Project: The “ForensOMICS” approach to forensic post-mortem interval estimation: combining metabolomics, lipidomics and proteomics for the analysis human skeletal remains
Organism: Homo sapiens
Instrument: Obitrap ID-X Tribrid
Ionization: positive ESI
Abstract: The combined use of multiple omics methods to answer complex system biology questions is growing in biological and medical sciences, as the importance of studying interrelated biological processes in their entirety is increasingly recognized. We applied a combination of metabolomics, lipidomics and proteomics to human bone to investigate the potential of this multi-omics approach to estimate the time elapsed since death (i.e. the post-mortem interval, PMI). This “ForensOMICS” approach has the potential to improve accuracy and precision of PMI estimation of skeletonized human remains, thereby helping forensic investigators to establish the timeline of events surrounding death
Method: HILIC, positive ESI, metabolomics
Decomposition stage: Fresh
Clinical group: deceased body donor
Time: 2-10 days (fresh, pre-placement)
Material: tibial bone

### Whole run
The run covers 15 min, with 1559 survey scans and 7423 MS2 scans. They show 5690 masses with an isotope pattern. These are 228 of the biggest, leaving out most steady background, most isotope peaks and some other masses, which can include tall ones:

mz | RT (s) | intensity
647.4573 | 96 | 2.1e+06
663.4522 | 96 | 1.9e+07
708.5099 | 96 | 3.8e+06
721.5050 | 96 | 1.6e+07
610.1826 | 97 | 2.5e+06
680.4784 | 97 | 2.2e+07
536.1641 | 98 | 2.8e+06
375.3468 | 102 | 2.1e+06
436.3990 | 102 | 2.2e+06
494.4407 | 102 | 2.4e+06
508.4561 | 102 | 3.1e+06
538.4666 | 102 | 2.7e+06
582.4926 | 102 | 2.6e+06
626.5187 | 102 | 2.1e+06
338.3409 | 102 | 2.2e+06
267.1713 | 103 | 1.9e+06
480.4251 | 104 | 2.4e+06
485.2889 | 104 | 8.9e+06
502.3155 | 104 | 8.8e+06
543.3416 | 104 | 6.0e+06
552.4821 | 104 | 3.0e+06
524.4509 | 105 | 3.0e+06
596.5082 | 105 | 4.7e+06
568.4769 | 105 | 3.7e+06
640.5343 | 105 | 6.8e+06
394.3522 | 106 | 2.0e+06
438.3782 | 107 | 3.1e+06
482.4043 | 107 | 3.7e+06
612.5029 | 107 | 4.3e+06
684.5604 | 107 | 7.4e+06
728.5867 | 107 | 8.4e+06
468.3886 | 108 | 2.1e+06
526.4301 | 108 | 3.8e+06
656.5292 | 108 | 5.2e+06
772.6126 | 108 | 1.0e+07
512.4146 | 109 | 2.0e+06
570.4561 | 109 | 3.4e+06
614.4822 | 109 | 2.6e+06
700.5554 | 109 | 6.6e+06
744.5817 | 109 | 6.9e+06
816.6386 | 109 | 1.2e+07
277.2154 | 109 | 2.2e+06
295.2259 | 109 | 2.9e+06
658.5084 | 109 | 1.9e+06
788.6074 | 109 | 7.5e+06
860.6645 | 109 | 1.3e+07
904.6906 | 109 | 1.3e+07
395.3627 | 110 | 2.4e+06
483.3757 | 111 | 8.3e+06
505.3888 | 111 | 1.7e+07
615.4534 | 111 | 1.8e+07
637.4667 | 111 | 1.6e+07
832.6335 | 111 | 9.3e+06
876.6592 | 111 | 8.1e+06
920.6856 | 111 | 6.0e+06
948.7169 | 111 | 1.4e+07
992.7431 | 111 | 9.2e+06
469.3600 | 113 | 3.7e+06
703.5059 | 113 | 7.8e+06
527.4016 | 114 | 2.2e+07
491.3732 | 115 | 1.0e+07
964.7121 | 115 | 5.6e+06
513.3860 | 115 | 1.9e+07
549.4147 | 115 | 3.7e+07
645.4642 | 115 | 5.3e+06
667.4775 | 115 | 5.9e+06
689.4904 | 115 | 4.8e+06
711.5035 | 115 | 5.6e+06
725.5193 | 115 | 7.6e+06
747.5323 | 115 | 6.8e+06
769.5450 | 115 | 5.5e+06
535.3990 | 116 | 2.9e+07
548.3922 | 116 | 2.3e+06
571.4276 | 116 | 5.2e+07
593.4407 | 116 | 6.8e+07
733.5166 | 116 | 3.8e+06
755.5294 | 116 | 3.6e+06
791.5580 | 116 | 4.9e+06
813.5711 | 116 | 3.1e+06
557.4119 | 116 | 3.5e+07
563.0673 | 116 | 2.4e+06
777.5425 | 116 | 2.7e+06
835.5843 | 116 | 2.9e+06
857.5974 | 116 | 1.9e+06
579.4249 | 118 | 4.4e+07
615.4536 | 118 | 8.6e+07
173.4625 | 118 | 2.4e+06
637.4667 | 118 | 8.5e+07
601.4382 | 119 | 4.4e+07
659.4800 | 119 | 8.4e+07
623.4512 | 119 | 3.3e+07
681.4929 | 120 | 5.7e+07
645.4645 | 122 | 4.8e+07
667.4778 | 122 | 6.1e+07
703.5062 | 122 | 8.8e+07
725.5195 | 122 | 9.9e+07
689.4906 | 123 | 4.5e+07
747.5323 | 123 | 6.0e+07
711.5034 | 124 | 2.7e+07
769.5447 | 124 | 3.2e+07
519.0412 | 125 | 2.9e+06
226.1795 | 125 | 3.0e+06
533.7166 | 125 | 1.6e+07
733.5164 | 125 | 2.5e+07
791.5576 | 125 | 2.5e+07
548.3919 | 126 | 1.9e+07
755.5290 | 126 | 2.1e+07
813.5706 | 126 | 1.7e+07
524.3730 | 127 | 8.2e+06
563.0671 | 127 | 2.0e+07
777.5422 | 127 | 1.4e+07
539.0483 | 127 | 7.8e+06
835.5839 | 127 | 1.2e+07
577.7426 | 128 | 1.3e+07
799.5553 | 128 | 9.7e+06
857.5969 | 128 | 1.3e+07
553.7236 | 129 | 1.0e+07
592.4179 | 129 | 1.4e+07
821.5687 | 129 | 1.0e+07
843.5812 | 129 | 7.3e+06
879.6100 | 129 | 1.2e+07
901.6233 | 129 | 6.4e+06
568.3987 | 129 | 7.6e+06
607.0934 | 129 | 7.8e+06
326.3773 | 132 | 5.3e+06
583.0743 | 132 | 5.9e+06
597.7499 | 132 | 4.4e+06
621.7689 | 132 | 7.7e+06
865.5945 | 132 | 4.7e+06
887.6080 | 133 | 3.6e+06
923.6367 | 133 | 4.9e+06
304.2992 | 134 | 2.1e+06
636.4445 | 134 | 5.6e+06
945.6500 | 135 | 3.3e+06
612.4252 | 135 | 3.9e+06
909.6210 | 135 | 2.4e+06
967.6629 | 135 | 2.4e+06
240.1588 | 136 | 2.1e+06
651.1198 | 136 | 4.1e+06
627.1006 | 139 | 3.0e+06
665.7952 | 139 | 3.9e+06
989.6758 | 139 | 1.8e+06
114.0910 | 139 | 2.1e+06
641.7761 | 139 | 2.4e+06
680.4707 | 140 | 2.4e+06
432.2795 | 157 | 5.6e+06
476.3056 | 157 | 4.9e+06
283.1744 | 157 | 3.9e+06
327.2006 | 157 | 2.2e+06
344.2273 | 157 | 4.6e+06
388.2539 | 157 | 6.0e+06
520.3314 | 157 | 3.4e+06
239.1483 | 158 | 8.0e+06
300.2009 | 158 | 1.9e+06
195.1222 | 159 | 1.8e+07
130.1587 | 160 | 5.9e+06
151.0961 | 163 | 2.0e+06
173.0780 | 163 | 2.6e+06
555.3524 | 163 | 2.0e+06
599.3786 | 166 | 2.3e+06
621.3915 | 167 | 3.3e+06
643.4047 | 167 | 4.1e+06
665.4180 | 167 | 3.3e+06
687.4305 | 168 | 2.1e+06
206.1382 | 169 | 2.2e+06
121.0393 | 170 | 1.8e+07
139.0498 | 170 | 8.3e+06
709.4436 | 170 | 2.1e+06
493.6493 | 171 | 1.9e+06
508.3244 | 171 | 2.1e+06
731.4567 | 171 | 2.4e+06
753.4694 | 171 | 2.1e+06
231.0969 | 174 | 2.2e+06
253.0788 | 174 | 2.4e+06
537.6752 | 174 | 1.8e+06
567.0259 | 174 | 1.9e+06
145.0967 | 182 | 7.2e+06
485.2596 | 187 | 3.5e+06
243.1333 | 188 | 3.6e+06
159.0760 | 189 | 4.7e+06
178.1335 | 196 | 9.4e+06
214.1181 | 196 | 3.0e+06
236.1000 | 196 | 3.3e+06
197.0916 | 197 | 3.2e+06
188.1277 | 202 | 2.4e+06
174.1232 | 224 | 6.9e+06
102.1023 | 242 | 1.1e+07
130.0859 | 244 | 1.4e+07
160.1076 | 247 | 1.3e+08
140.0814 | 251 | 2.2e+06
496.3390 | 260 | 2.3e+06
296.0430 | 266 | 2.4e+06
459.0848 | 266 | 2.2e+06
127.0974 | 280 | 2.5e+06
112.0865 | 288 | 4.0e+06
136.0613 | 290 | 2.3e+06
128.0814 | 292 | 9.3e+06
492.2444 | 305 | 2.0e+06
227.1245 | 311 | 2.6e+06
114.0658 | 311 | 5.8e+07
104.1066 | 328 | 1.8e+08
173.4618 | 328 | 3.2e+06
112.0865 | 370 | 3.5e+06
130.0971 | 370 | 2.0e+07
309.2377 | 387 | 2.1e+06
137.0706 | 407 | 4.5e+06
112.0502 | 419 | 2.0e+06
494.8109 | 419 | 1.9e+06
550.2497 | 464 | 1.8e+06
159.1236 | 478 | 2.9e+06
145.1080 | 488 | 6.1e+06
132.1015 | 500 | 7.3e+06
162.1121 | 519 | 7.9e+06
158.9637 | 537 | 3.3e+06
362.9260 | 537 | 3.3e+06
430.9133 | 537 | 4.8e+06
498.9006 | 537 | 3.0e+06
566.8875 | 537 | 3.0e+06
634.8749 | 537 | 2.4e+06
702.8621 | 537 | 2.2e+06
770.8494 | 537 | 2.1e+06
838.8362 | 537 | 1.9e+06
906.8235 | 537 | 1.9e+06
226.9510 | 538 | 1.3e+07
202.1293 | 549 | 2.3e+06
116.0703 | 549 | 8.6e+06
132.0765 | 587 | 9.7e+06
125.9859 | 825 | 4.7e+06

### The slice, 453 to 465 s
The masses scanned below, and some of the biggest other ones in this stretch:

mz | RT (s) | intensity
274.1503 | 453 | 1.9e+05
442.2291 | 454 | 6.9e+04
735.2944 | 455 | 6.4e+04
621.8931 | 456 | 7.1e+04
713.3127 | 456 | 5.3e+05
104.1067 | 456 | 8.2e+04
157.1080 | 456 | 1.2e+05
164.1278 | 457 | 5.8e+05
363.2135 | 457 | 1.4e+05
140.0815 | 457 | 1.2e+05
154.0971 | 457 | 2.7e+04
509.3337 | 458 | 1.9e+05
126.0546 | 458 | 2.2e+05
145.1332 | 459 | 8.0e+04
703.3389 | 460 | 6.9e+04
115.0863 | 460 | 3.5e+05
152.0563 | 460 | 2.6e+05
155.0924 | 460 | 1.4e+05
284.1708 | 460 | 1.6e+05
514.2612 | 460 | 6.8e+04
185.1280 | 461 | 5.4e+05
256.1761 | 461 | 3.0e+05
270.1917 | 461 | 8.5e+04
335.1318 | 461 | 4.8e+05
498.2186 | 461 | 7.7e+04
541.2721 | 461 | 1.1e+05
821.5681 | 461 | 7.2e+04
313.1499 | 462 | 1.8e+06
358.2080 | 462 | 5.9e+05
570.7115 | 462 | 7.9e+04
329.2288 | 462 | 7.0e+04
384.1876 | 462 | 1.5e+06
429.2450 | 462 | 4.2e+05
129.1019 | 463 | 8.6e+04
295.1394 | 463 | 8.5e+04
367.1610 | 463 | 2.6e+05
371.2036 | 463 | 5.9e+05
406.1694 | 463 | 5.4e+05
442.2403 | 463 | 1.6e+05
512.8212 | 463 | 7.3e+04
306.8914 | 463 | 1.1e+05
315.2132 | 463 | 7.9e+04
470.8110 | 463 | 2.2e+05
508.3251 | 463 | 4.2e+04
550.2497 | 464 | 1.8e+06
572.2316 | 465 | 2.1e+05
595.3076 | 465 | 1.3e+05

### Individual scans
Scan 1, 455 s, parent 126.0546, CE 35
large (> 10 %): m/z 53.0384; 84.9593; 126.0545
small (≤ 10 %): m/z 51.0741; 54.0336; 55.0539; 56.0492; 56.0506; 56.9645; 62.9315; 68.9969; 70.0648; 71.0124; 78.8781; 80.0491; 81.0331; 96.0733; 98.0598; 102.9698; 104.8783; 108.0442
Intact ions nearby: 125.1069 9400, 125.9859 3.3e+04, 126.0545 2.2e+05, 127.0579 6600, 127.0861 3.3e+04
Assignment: Likely formula C6H7NO2 ([M+H]+, ion C6H8NO2+). Confidence 0.78.
Peak formulas, by exact mass:
- m/z 53.0384 C4H5+ (loss of C2H3NO2)
- m/z 54.0336 C3H4N+ (loss of C3H4O2)
- m/z 55.0539 C4H7+ (loss of C2HNO2)
- m/z 56.0492 C3H6N+ (loss of C3H2O2)
- m/z 68.9969 C3HO2+ (loss of C3H7N)
- m/z 70.0648 C4H8N+ (loss of C2O2)
- m/z 71.0124 C3H3O2+ (loss of C3H5N)
- m/z 80.0491 C5H6N+ (loss of CH2O2)
- m/z 81.0331 C5H5O+ (loss of CH3NO)
- m/z 98.0598 C5H8NO+ (loss of CO)
- m/z 108.0442 C6H6NO+ (loss of H2O)
- m/z 126.0545 C6H8NO2+ precursor
Ranked candidates for C6H7NO2 [M+H]+:
- 7-methyl-4H-1,4-oxazepin-5-one, CC1=CC(=O)NC=CO1: 9%
- 2-methyl-4H-1,4-oxazepin-5-one, CC1=CNC(=O)C=CO1: 6%
- Cc1occc(=O)c1N (in silico): 4%
- 2-methyl-1,4-oxazepin-6-ol, CC1=CN=CC(O)=CO1: 3%
- Cc1c(N)occc1=O (in silico): 3%
- something else: 75%

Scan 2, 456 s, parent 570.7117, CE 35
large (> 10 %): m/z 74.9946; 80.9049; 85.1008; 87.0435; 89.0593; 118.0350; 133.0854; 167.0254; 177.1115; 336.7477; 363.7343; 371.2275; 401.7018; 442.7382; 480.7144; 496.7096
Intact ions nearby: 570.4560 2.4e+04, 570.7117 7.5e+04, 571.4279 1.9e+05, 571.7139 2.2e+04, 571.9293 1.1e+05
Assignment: Reads as inorganic or metal-containing ion. This scan alone may not settle the call. Confidence 0.78.

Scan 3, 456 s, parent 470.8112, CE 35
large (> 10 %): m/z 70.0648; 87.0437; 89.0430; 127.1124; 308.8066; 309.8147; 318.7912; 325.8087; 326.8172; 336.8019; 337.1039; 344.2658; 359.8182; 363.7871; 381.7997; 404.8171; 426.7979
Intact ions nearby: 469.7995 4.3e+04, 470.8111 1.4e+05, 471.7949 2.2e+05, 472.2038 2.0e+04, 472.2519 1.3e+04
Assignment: Reads as inorganic or metal-containing ion. Confidence 0.80.

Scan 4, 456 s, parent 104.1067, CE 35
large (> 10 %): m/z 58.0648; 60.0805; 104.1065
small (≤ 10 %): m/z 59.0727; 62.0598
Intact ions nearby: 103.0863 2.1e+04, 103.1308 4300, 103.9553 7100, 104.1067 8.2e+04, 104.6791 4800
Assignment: [M]+ of C5H14NO; best candidate, uncertain: Choline, C[N+](C)(C)CCO. Confidence 0.58. Class: Organonitrogen compounds.
Peak formulas, by exact mass:
- m/z 58.0648 C3H8N+ (loss of C2H6O)
- m/z 60.0805 C3H10N+ (loss of C2H4O)
- m/z 62.0598 C2H8NO+ (loss of C3H6)
- m/z 104.1065 C5H14NO+ precursor
Ranked candidates for C5H14NO [M]+:
- Choline, C[N+](C)(C)CCO: 58%
- something else: 42%

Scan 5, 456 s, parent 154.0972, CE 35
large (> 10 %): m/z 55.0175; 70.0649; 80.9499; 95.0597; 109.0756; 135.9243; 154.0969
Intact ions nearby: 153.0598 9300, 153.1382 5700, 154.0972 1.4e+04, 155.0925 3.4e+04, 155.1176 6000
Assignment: Likely formula C7H11N3O ([M+H]+, ion C7H12N3O+). Confidence 0.87.
Peak formulas, by exact mass:
- m/z 55.0175 C3H3O+ (loss of C4H9N3)
- m/z 70.0649 C4H8N+ (loss of C3H4N2O)
- m/z 95.0597 C5H7N2+ (loss of C2H5NO)
- m/z 109.0756 C6H9N2+ (loss of CH3NO)
- m/z 154.0969 C7H12N3O+ precursor
Ranked candidates for C7H11N3O [M+H]+:
- N=C1NC(=O)CC2CCCN12: 12%
- 1-oxido-1,2,3,5,8,8a-hexahydropyrido[2,3-b]pyrazin-1-ium, [O-][NH+]1CCN=C2NC=CCC21: 5%
- 1-amino-6,7,8,8a-tetrahydro-3H-pyrrolo[1,2-a]pyrazin-4-one, NC1=NCC(=O)N2CCCC12: 4%
- something else: 79%

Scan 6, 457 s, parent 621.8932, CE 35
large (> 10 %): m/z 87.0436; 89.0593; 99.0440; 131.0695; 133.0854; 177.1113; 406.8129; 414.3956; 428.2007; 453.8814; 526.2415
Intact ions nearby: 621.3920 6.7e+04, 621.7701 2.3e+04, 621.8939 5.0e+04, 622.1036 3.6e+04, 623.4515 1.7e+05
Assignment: No confident match or formula. The spectrum may be mixed.

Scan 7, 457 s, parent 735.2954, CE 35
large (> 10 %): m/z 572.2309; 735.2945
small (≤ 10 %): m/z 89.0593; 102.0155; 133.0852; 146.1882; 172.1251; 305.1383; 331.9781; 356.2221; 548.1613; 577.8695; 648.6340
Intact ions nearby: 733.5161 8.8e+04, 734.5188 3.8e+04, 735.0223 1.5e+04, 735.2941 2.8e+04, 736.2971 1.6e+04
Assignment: No confident match or formula.

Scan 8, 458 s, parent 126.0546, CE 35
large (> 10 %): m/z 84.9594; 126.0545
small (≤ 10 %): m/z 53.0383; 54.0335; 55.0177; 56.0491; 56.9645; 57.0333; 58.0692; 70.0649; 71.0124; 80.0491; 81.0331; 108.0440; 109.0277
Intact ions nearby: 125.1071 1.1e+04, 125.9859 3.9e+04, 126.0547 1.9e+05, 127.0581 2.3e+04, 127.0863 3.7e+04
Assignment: Likely formula C6H7NO2 ([M+H]+, ion C6H8NO2+). Confidence 0.78.
Peak formulas, by exact mass:
- m/z 53.0383 C4H5+ (loss of C2H3NO2)
- m/z 54.0335 C3H4N+ (loss of C3H4O2)
- m/z 55.0177 C3H3O+ (loss of C3H5NO)
- m/z 56.0491 C3H6N+ (loss of C3H2O2)
- m/z 57.0333 C3H5O+ (loss of C3H3NO)
- m/z 70.0649 C4H8N+ (loss of C2O2)
- m/z 71.0124 C3H3O2+ (loss of C3H5N)
- m/z 80.0491 C5H6N+ (loss of CH2O2)
- m/z 81.0331 C5H5O+ (loss of CH3NO)
- m/z 108.0440 C6H6NO+ (loss of H2O)
- m/z 109.0277 C6H5O2+ (loss of NH3)
- m/z 126.0545 C6H8NO2+ precursor
Ranked candidates for C6H7NO2 [M+H]+:
- 7-methyl-4H-1,4-oxazepin-5-one, CC1=CC(=O)NC=CO1: 9%
- 2-methyl-4H-1,4-oxazepin-5-one, CC1=CNC(=O)C=CO1: 6%
- Cc1occc(=O)c1N (in silico): 4%
- 2-methyl-1,4-oxazepin-6-ol, CC1=CN=CC(O)=CO1: 3%
- Cc1c(N)occc1=O (in silico): 3%
- something else: 75%

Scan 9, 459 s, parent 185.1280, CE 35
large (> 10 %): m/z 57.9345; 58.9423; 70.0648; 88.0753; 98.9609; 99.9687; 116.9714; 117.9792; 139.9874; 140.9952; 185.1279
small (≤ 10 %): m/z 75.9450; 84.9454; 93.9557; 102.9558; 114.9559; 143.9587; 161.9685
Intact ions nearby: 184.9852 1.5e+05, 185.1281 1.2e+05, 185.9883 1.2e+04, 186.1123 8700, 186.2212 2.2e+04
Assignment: Likely formula C9H16N2O2 ([M+H]+, ion C9H17N2O2+). Some main peaks are unassigned, so the spectrum may be mixed. The spectrum may be mixed.

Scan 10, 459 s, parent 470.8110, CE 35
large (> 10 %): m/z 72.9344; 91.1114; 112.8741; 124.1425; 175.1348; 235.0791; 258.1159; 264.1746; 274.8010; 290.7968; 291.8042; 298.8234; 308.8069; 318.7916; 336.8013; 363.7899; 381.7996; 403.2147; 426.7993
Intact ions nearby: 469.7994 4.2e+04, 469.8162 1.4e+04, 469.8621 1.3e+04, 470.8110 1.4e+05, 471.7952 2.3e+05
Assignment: Reads as inorganic or metal-containing ion. Confidence 0.65.

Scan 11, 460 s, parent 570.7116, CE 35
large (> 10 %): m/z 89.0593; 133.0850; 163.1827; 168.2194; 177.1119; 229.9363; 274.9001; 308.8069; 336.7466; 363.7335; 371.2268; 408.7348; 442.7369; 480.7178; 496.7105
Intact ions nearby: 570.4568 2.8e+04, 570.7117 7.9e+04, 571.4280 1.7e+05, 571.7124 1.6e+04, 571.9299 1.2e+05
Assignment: Reads as inorganic or metal-containing ion. This scan alone may not settle the call. Confidence 0.78.

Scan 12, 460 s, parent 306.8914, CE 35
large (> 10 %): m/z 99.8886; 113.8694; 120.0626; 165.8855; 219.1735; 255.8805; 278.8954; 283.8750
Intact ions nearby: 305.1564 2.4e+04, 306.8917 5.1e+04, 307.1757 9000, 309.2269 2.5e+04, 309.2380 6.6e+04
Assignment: Reads as inorganic or metal-containing ion. Confidence 0.80.

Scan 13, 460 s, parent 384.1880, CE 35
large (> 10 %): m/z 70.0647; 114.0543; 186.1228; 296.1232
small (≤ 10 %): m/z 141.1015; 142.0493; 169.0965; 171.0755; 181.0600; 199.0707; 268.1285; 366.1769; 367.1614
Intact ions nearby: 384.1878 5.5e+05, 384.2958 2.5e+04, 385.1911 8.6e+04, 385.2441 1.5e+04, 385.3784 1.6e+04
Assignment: Likely formula C16H25N5O6 ([M+H]+, ion C16H26N5O6+). Confidence 0.82.
Peak formulas, by exact mass:
- m/z 70.0647 C4H8N+
- m/z 114.0543 C5H8NO2+
- m/z 141.1015 C7H13N2O+
- m/z 142.0493 C6H8NO3+
- m/z 171.0755 C7H11N2O3+
- m/z 181.0600 C8H9N2O3+
- m/z 186.1228 C8H16N3O2+ (loss of C8H10N2O4)
- m/z 199.0707 C8H11N2O4+ (loss of C8H15N3O2)
- m/z 268.1285 C12H18N3O4+ (loss of C4H8N2O2)
- m/z 296.1232 C13H18N3O5+ (loss of C3H8N2O)
Ranked candidates for C16H25N5O6 [M+H]+:
- CC(NC(=O)C1CCCN1C(=O)CNC(=O)C1CC(O)CN1C=O)C(N)=O (in silico): 19%
- something else: 81%

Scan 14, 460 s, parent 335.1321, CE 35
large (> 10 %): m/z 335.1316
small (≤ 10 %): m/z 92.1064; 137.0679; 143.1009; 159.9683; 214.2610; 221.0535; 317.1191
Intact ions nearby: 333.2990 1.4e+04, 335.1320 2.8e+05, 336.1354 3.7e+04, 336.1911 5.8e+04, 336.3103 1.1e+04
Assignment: The ion is C13H20N4NaO5+. This scan alone may not settle the call.

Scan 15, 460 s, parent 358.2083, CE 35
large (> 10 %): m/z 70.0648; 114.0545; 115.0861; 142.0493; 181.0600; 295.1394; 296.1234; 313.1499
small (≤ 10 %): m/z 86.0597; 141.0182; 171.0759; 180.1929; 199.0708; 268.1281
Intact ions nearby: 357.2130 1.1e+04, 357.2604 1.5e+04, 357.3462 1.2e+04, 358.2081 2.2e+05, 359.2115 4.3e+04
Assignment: Best ion formula, uncertain: C15H28N5O5+. This scan alone may not settle the call. Confidence 0.69.
Peak formulas, by exact mass:
- m/z 70.0648 C4H8N+
- m/z 86.0597 C4H8NO+
- m/z 114.0545 C5H8NO2+
- m/z 115.0861 C5H11N2O+
- m/z 142.0493 C6H8NO3+
- m/z 181.0600 C8H9N2O3+ (loss of C7H19N3O2)
- m/z 199.0708 C8H11N2O4+ (loss of C7H17N3O)
- m/z 268.1281 C12H18N3O4+ (loss of C3H10N2O)
- m/z 295.1394 C13H19N4O4+
- m/z 313.1499 C13H21N4O5+ (loss of C2H7N)

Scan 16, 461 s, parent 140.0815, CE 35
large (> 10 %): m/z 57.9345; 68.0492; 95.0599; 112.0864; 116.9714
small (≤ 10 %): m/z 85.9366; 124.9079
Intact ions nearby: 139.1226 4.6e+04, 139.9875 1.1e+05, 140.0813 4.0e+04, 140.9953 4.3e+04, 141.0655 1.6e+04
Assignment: Likely formula C6H9N3O ([M+H]+, ion C6H10N3O+). Confidence 0.76. The spectrum may be mixed.
Peak formulas, by exact mass:
- m/z 68.0492 C4H6N+ (loss of C2H4N2O)
- m/z 95.0599 C5H7N2+ (loss of CH3NO)
- m/z 112.0864 C5H10N3+ (loss of CO)
Ranked candidates for C6H9N3O [M+H]+:
- N-[2-(1H-imidazol-5-yl)ethyl]formamide, O=CNCCc1cnc[nH]1: 35%
- something else: 65%

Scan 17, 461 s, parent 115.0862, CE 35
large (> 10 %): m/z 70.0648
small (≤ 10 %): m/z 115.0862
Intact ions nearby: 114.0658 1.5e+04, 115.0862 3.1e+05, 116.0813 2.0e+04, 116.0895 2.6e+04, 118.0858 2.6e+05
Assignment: Likely formula C5H10N2O ([M+H]+, ion C5H11N2O+). Confidence 0.70. Class: Carboxylic acids and derivatives. This scan alone may not settle the call.
Peak formulas, by exact mass:
- m/z 70.0648 C4H8N+ (loss of CH3NO)
- m/z 115.0862 C5H11N2O+ precursor
Ranked candidates for C5H10N2O [M+H]+:
- prolinamide, NC(=O)C1CCCN1: 24%
- 3-aminopiperidin-2-one, NC1CCCNC1=O: 3%
- something else: 73%

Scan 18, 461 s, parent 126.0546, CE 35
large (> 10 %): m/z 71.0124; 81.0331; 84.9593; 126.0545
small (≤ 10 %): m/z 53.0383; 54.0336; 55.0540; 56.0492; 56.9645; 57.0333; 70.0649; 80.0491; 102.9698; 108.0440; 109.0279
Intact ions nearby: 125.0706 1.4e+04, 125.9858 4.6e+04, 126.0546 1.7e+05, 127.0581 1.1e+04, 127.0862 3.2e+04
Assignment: Likely formula C6H7NO2 ([M+H]+, ion C6H8NO2+). Confidence 0.79.
Peak formulas, by exact mass:
- m/z 53.0383 C4H5+ (loss of C2H3NO2)
- m/z 54.0336 C3H4N+ (loss of C3H4O2)
- m/z 55.0540 C4H7+ (loss of C2HNO2)
- m/z 56.0492 C3H6N+ (loss of C3H2O2)
- m/z 57.0333 C3H5O+ (loss of C3H3NO)
- m/z 70.0649 C4H8N+ (loss of C2O2)
- m/z 71.0124 C3H3O2+ (loss of C3H5N)
- m/z 80.0491 C5H6N+ (loss of CH2O2)
- m/z 81.0331 C5H5O+ (loss of CH3NO)
- m/z 108.0440 C6H6NO+ (loss of H2O)
- m/z 109.0279 C6H5O2+ (loss of NH3)
- m/z 126.0545 C6H8NO2+ precursor
Ranked candidates for C6H7NO2 [M+H]+:
- 7-methyl-4H-1,4-oxazepin-5-one, CC1=CC(=O)NC=CO1: 9%
- 2-methyl-4H-1,4-oxazepin-5-one, CC1=CNC(=O)C=CO1: 6%
- Cc1occc(=O)c1N (in silico): 4%
- 2-methyl-1,4-oxazepin-6-ol, CC1=CN=CC(O)=CO1: 3%
- Cc1c(N)occc1=O (in silico): 3%
- something else: 75%

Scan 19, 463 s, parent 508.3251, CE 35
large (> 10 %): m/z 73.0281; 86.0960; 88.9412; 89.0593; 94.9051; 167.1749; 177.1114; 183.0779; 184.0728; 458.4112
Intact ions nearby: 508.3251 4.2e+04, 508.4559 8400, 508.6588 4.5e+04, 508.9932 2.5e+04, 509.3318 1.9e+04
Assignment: Ranked ion formulas (unconfirmed): C28H46NO7+, score 0.26. The spectrum may be mixed.

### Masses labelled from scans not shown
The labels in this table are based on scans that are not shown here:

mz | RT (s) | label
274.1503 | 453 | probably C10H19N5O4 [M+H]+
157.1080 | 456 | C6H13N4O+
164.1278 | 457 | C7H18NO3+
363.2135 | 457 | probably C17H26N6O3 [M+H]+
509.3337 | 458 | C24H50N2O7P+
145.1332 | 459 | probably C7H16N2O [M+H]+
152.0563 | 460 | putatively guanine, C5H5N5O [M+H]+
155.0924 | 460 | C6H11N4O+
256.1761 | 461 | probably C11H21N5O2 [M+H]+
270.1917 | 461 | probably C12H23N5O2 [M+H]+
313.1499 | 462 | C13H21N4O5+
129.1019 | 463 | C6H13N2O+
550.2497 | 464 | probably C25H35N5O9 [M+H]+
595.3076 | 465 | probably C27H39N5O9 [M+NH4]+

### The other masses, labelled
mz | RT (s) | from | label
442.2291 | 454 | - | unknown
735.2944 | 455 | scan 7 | unknown
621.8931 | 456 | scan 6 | unknown
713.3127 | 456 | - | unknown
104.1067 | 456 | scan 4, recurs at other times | tentatively Choline, C5H14NO [M]+ (perhaps background, or a peak's tail)
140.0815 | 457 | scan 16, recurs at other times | probably C6H9N3O [M+H]+ (the spectrum may be mixed) (perhaps background, or a peak's tail)
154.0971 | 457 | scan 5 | probably C7H11N3O [M+H]+
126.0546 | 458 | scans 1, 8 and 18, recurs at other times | probably C6H7NO2 [M+H]+ (perhaps background, or a peak's tail)
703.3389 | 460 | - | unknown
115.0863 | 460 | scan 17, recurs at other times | probably C5H10N2O [M+H]+ (perhaps background, or a peak's tail)
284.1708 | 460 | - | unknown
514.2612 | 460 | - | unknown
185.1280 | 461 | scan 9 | probably C9H16N2O2 [M+H]+ (the spectrum may be mixed)
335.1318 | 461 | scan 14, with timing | probably [M+Na]+ of the molecule that gives 313.1499 (C13H20N4O5)
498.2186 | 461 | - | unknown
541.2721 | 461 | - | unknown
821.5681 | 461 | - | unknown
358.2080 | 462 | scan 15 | tentatively C15H28N5O5+
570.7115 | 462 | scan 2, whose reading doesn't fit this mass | unknown
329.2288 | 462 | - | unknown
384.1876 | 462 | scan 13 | probably C16H25N5O6 [M+H]+
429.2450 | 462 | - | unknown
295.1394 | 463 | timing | probably an in-source fragment of the molecule that gives 358.2080 (tentatively C15H28N5O5+)
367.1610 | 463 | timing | probably [M+H-NH3]+ of the molecule that gives 384.1876 (C16H25N5O6)
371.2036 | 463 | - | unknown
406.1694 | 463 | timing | probably [M+Na]+ of the molecule that gives 384.1876 (C16H25N5O6)
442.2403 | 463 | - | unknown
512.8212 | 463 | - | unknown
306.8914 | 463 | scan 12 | probably an inorganic or metal-containing ion
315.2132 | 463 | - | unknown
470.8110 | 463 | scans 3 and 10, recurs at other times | probably an inorganic or metal-containing ion (perhaps background, or a peak's tail)
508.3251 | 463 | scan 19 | unknown
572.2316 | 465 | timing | probably [M+Na]+ of the molecule that gives 550.2497 (C25H35N5O9)

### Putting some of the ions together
- At 462 s, 2 masses probably come from one molecule, C13H20N4O5: 313.1499 [M+H]+ and 335.1318 [M+Na]+.
- At 462 s, 3 masses probably come from one molecule, C16H25N5O6: 384.1876 [M+H]+, 406.1694 [M+Na]+ and 367.1610 [M+H-NH3]+.
- At 464 s, 2 masses probably come from one molecule, C25H35N5O9: 550.2497 [M+H]+ and 572.2316 [M+Na]+.